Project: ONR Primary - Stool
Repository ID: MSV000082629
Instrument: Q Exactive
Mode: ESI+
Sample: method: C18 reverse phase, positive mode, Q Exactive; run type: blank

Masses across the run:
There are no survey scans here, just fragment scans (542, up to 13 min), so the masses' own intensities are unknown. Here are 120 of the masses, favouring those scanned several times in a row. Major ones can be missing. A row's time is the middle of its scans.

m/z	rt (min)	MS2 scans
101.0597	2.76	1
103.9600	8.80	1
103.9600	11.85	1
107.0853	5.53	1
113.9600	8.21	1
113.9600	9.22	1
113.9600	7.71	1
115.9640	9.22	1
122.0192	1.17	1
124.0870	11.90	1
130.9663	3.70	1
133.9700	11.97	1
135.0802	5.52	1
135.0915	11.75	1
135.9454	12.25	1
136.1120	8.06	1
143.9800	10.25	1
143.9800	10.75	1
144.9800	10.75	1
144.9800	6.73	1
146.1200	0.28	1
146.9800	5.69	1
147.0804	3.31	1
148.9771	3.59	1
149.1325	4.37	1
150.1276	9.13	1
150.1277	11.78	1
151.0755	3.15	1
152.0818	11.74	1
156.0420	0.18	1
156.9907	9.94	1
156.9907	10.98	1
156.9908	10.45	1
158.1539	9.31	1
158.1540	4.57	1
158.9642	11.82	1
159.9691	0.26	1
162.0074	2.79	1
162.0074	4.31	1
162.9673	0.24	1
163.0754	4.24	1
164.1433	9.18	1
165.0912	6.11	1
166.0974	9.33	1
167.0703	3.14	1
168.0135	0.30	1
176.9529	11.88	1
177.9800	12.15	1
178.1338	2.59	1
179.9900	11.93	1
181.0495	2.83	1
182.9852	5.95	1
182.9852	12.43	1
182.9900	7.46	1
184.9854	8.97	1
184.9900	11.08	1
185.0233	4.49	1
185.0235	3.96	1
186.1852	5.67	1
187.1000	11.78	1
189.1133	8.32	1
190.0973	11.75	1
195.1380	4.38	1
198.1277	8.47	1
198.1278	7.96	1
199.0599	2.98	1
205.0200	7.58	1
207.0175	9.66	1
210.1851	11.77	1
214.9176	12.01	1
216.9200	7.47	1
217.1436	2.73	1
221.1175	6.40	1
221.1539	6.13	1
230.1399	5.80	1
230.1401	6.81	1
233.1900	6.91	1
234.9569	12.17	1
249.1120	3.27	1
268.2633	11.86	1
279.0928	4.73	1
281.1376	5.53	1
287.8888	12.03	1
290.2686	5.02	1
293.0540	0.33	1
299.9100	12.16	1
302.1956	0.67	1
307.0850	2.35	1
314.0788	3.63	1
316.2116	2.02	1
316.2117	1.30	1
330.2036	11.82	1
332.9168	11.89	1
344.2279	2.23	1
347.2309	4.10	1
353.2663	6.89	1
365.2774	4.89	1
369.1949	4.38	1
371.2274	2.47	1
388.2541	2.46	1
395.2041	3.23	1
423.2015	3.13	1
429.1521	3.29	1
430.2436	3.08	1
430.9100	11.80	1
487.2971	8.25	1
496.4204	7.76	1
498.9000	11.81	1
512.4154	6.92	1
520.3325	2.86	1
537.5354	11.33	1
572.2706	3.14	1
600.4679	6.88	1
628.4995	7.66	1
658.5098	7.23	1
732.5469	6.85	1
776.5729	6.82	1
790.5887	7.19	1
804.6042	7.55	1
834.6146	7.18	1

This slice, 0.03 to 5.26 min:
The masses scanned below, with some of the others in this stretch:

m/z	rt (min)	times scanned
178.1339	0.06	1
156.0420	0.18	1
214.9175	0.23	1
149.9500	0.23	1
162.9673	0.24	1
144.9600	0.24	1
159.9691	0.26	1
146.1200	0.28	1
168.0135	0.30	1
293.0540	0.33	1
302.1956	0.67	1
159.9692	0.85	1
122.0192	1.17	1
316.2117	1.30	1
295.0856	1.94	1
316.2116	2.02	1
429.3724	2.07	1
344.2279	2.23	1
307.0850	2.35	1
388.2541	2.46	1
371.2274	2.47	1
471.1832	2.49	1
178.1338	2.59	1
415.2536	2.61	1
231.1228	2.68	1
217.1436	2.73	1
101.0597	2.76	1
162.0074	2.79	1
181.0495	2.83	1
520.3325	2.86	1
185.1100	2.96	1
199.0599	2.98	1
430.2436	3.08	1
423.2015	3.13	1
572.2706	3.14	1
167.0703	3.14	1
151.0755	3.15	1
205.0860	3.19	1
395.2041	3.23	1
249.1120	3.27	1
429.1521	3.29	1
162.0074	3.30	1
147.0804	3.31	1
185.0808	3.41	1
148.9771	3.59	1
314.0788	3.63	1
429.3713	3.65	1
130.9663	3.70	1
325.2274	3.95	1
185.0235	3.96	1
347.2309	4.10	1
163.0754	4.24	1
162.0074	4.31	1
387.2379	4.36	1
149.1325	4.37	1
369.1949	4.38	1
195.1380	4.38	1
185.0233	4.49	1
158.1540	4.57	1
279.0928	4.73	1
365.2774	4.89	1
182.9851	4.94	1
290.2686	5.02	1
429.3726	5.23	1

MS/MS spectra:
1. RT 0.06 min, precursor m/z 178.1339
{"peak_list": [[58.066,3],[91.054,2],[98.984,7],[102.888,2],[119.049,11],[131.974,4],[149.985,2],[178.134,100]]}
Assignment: Unknown.

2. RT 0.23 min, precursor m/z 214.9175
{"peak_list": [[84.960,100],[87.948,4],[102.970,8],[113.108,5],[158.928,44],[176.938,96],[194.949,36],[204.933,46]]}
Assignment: Reads as inorganic or metal-containing ion. Estimated probability 0.80.

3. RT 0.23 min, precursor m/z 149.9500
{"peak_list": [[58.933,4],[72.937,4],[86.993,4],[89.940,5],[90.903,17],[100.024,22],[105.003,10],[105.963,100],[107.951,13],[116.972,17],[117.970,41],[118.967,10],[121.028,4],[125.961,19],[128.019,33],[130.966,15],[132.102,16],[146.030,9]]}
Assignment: Reads as inorganic or metal-containing ion. Estimated probability 0.80.

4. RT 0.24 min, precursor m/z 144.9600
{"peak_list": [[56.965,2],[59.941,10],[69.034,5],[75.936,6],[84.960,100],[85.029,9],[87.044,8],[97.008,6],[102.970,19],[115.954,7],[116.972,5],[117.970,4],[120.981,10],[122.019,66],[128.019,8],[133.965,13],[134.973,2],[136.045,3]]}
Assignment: Reads as inorganic or metal-containing ion. Estimated probability 0.80.

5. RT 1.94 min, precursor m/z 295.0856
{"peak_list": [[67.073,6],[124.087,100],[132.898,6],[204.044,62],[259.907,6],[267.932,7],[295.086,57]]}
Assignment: Candidate ion formulas, none certain: C12H15N4O3S+ 0.67. The first would be C12H14N4O3S as [M+H]+. Assuming C12H15N4O3S+: peaks explained: 204.044 C6H10N3O3S+, 124.087 C6H10N3+.

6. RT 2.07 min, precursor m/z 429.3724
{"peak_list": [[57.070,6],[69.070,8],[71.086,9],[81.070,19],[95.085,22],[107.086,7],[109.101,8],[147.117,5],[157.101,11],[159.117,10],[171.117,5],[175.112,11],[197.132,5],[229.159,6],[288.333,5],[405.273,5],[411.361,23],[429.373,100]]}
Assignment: The ion is C29H49O2+. Estimated probability 1.00.
Fragment ions:
  57.070: C4H9+
  69.070: C5H9+
  71.086: C5H11+
  81.070: C6H9+
  95.085: C7H11+
  107.086: C8H11+
  109.101: C8H13+
  147.117: C11H15+
  157.101: C12H13+
  159.117: C12H15+
  171.117: C13H15+
  175.112: C12H15O+
  197.132: C15H17+
  229.159: C16H21O+
  411.361: C29H47O+ (loss of H2O)
  429.373: C29H49O2+ (precursor)

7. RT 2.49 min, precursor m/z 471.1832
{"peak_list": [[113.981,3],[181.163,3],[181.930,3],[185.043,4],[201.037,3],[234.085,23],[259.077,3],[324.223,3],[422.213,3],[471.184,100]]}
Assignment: Likely formula C20H32O11 ([M+Na]+, ion C20H32NaO11+). This scan alone may not settle the call. Estimated probability 0.93.
Fragment ions:
  201.037: C6H10NaO6+
  234.085: C11H15NaO4+•
  471.184: C20H32NaO11+ (precursor)
Structure candidates for C20H32O11 [M+Na]+, most likely first:
  COc1cc(CCCO)cc(OC)c1OC(CO)COC1OC(CO)C(O)C(O)C1O (in silico) 0.17
  COc1cc(OC(CO)COC2OC(CO)C(O)C(O)C2O)c(OC)cc1CCCO 0.11
  not listed 0.72

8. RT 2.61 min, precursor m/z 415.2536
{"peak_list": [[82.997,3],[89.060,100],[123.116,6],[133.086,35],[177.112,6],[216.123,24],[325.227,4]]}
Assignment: [M+H]+ of C18H38O10, probably Nonaethylene glycol, OCCOCCOCCOCCOCCOCCOCCOCCOCCO. Estimated probability 0.72.
Fragment ions:
  89.060: C4H9O2+
  123.116: C9H15+
  133.086: C6H13O3+
  177.112: C8H17O4+
Structure candidates for C18H38O10 [M+H]+, most likely first:
  Nonaethylene glycol, OCCOCCOCCOCCOCCOCCOCCOCCOCCO 0.72
  not listed 0.28

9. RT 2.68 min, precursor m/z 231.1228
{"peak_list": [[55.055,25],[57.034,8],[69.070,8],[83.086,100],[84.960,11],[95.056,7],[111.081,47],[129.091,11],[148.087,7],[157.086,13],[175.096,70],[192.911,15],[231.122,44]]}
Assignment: Likely formula C11H18O5 ([M+H]+, ion C11H19O5+). Estimated probability 0.83.
Fragment ions:
  55.055: C4H7+
  57.034: C3H5O+
  69.070: C5H9+
  83.086: C6H11+
  111.081: C7H11O+
  129.091: C7H13O2+
  157.086: C8H13O3+ (loss of C3H6O2)
  175.096: C8H15O4+ (loss of C3H4O)
  231.122: C11H19O5+ (precursor)
Structure candidates for C11H18O5 [M+H]+, most likely first:
  8-(oxiran-2-ylmethoxy)-8-oxooctanoic acid, O=C(O)CCCCCCC(=O)OCC1CO1 0.29
  not listed 0.71

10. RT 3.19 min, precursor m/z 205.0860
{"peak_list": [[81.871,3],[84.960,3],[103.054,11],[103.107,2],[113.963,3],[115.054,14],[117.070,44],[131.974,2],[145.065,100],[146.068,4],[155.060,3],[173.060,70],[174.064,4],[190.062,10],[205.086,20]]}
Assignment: Likely formula C12H12O3 ([M+H]+, ion C12H13O3+). Estimated probability 0.78. Class: Naphthalenes.
Fragment ions:
  103.054: C8H7+
  115.054: C9H7+ (loss of C3H6O3)
  117.070: C9H9+ (loss of C3H4O3)
  145.065: C10H9O+ (loss of C2H4O2)
  173.060: C11H9O2+ (loss of CH4O)
  190.062: C11H10O3+•
  205.086: C12H13O3+ (precursor)

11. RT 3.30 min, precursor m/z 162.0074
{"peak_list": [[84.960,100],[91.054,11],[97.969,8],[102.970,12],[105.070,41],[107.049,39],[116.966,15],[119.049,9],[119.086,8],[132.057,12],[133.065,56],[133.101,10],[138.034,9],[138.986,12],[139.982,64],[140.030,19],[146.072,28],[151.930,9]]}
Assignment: Reads as inorganic or metal-containing ion. This scan alone may not settle the call. Estimated probability 0.78.

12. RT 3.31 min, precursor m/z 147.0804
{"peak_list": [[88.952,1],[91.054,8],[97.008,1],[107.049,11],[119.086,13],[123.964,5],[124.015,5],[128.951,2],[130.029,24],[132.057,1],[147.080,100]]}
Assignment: The ion is C10H11O+.

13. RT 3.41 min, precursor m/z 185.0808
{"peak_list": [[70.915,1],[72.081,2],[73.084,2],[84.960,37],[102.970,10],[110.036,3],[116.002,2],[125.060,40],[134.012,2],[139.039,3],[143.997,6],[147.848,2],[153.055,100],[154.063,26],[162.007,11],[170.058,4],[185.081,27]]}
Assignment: Likely 3,4,5-Trimethoxyphenol, COc1cc(O)cc(OC)c1OC or a close isomer (C9H12O4, [M+H]+). Estimated probability 0.75.
Fragment ions:
  125.060: C7H9O2+ (loss of C2H4O2)
  153.055: C8H9O3+ (loss of CH4O)
  154.063: C8H10O3+•
  185.081: C9H13O4+ (precursor)
Structure candidates for C9H12O4 [M+H]+, most likely first:
  3,4,5-Trimethoxyphenol, COc1cc(O)cc(OC)c1OC 0.27
  2,3,5-trimethoxyphenol, COc1cc(O)c(OC)c(OC)c1 0.06
  2,4,5-trimethoxyphenol, COc1cc(OC)c(OC)cc1O 0.06
  2,4,6-Trimethoxyphenol, COc1cc(OC)c(O)c(OC)c1 0.05
  not listed 0.56

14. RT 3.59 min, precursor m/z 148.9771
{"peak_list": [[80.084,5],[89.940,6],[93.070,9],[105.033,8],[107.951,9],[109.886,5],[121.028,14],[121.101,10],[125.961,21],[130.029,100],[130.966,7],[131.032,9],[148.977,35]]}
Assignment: Reads as inorganic or metal-containing ion. Estimated probability 0.80.

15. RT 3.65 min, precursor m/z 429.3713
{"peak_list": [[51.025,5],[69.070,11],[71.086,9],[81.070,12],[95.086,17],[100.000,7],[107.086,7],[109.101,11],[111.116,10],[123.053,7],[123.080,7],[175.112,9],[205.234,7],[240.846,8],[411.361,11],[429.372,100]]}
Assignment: The ion is C29H49O2+. Estimated probability 0.97. Class: Steroids and steroid derivatives.
Fragment ions:
  69.070: C5H9+
  71.086: C5H11+
  81.070: C6H9+
  95.086: C7H11+
  107.086: C8H11+
  109.101: C8H13+
  111.116: C8H15+
  123.080: C8H11O+
  175.112: C12H15O+
  411.361: C29H47O+ (loss of H2O)
  429.372: C29H49O2+ (precursor)

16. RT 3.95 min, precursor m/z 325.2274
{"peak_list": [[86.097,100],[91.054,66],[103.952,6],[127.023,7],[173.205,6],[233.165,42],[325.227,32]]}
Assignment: [M]+ of C21H29N2O, probably Denatonium, CC[N+](CC)(CC(=O)Nc1c(C)cccc1C)Cc1ccccc1. Estimated probability 0.90.
Fragment ions:
  86.097: C5H12N+
  91.054: C7H7+ benzyl/tropylium
  233.165: C14H21N2O+ (loss of C7H8)
  325.227: C21H29N2O+ (precursor)
Structure candidates for C21H29N2O [M]+, most likely first:
  Denatonium, CC[N+](CC)(CC(=O)Nc1c(C)cccc1C)Cc1ccccc1 0.90
  not listed 0.10

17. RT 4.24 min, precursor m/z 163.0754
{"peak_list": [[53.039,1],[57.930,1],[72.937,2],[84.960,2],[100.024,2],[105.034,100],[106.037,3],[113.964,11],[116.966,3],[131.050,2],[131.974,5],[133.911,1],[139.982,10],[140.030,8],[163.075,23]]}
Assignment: The ion is C10H11O2+. Estimated probability 0.94.
Fragment ions:
  105.034: C7H5O+ (loss of C3H6O)
  163.075: C10H11O2+ (precursor)
Structure candidates, most likely first:
  3-hydroxypropyl benzoate, O=C(OCCCO)c1ccccc1 as [M+H-H2O]+ 0.05
  Benzoylacetone, CC(=O)CC(=O)c1ccccc1 as [M+H]+ 0.05
  Allyl benzoate, C=CCOC(=O)c1ccccc1 as [M+H]+ 0.04
  not listed 0.86

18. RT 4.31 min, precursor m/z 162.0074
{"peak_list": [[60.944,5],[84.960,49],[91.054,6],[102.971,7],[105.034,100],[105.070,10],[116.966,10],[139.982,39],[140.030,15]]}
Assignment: Not annotated.

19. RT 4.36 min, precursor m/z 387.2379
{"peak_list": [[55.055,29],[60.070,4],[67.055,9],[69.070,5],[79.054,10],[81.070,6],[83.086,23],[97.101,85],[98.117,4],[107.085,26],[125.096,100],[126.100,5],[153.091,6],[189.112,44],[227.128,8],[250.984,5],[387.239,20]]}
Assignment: The ion is C20H35O7+. Estimated probability 1.00.
Fragment ions:
  55.055: C4H7+
  67.055: C5H7+
  69.070: C5H9+
  79.054: C6H7+
  81.070: C6H9+
  83.086: C6H11+
  97.101: C7H13+
  107.085: C8H11+
  125.096: C8H13O+
  153.091: C9H13O2+
  189.112: C9H17O4+
  227.128: C12H19O4+
  387.239: C20H35O7+ (precursor)

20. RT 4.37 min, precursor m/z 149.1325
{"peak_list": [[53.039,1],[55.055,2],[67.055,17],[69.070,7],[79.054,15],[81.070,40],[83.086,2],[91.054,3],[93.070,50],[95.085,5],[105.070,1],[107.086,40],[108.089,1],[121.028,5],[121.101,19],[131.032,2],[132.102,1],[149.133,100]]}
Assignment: The ion is C11H17+. Estimated probability 1.00.
Fragment ions:
  67.055: C5H7+ (loss of C6H10)
  69.070: C5H9+ (loss of C6H8)
  79.054: C6H7+ (loss of C5H10)
  81.070: C6H9+ (loss of C5H8)
  83.086: C6H11+ (loss of C5H6)
  91.054: C7H7+ (loss of C4H10)
  93.070: C7H9+ (loss of C4H8)
  95.085: C7H11+ (loss of C4H6)
  107.086: C8H11+ (loss of C3H6)
  121.101: C9H13+ (loss of C2H4)
  149.133: C11H17+ (precursor)

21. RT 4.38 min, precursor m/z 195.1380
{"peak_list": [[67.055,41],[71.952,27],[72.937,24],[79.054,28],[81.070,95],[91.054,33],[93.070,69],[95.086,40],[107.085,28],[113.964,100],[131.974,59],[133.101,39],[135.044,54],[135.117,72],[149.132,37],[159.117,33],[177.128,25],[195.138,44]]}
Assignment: Likely formula C12H18O2 ([M+H]+, ion C12H19O2+). Estimated probability 0.94. Class: Lactones.
Fragment ions:
  67.055: C5H7+
  79.054: C6H7+
  81.070: C6H9+
  91.054: C7H7+
  93.070: C7H9+
  95.086: C7H11+
  107.085: C8H11+ (loss of C4H8O2)
  133.101: C10H13+ (loss of C2H6O2)
  135.117: C10H15+ (loss of C2H4O2)
  149.132: C11H17+ (loss of CH2O2)
  159.117: C12H15+ (loss of 2 H2O)
  177.128: C12H17O+ (loss of H2O)
  195.138: C12H19O2+ (precursor)

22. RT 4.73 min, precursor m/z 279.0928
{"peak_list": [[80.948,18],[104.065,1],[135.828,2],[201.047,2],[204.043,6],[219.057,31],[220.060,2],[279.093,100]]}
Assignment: Ion formula probably C18H16OP+.

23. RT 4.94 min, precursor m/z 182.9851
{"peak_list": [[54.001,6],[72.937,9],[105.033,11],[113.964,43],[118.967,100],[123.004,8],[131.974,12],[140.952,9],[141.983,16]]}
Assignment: Reads as inorganic or metal-containing ion. Estimated probability 0.80.

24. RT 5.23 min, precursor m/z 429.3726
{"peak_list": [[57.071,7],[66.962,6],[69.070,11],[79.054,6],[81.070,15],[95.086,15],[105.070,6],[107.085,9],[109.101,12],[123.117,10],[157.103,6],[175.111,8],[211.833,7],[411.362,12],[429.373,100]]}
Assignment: The ion is C29H49O2+. Estimated probability 0.99. Class: Steroids and steroid derivatives.
Fragment ions:
  57.071: C4H9+
  69.070: C5H9+
  79.054: C6H7+
  81.070: C6H9+
  95.086: C7H11+
  105.070: C8H9+
  107.085: C8H11+
  109.101: C8H13+
  123.117: C9H15+
  175.111: C12H15O+
  411.362: C29H47O+ (loss of H2O)
  429.373: C29H49O2+ (precursor)

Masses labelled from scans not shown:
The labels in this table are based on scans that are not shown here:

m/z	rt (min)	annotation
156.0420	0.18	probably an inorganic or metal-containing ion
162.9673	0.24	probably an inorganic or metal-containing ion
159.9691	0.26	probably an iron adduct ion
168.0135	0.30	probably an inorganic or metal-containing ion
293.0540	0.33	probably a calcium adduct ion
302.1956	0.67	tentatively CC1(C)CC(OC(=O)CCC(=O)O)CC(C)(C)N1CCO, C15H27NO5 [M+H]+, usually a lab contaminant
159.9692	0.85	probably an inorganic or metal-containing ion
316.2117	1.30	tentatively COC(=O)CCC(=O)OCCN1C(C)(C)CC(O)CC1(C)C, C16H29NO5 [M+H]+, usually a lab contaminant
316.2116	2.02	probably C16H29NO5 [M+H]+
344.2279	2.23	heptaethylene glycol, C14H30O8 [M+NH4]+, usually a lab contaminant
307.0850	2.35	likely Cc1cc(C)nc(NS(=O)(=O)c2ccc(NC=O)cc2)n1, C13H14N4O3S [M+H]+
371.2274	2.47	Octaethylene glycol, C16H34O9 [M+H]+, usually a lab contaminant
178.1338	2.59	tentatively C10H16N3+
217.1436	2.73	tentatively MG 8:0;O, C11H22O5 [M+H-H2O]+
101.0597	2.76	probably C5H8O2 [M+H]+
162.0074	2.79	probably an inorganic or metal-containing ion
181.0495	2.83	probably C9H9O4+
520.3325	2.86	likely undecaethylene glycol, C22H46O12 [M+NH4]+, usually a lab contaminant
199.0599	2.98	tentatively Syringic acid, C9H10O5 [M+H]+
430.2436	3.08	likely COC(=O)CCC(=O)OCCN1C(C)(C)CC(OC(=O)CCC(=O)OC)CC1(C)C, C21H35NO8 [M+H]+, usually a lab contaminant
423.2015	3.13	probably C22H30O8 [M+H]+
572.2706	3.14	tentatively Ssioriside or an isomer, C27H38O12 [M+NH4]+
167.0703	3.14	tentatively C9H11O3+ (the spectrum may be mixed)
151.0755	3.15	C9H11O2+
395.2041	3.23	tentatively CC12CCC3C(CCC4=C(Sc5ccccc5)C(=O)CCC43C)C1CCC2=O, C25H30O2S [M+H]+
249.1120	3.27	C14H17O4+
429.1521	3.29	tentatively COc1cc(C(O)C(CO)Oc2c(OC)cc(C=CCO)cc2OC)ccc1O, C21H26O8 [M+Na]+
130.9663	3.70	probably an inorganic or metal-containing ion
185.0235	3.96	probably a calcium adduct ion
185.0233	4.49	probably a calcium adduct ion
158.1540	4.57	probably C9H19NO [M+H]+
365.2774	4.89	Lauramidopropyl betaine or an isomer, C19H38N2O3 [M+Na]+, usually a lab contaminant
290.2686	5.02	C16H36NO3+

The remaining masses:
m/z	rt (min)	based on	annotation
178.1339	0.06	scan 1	unknown
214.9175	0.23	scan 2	probably an inorganic or metal-containing ion
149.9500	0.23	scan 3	probably an inorganic or metal-containing ion
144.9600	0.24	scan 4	probably an inorganic or metal-containing ion
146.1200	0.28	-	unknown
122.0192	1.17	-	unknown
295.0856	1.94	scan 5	unknown
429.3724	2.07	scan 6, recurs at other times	C29H49O2+ (perhaps background, or a peak's tail)
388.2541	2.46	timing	probably [M+NH4]+ of the molecule that gives 371.2274 (Octaethylene glycol), usually a lab contaminant
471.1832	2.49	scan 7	probably C20H32O11 [M+Na]+
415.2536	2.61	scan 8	likely Nonaethylene glycol, C18H38O10 [M+H]+, usually a lab contaminant
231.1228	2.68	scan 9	probably C11H18O5 [M+H]+
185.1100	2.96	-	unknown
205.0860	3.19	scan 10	probably C12H12O3 [M+H]+
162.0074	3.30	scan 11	probably an inorganic or metal-containing ion
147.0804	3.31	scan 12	probably C10H11O+
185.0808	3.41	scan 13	likely 3,4,5-Trimethoxyphenol or an isomer, C9H12O4 [M+H]+
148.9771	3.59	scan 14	probably an inorganic or metal-containing ion
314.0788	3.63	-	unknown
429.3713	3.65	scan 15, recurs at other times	C29H49O2+ (perhaps background, or a peak's tail)
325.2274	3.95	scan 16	likely Denatonium, C21H29N2O [M]+, usually a lab contaminant
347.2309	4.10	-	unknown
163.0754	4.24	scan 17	C10H11O2+
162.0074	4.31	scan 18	unknown
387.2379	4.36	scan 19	C20H35O7+
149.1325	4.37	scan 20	C11H17+
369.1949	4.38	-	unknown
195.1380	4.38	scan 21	probably C12H18O2 [M+H]+
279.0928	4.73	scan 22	tentatively C18H16OP+
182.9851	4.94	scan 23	probably an inorganic or metal-containing ion
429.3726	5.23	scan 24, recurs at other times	C29H49O2+ (perhaps background, or a peak's tail)

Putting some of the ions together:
- At 2.47 min, 2 masses probably come from one molecule, Octaethylene glycol (C16H34O9), usually a lab contaminant: 371.2274 [M+H]+ and 388.2541 [M+NH4]+.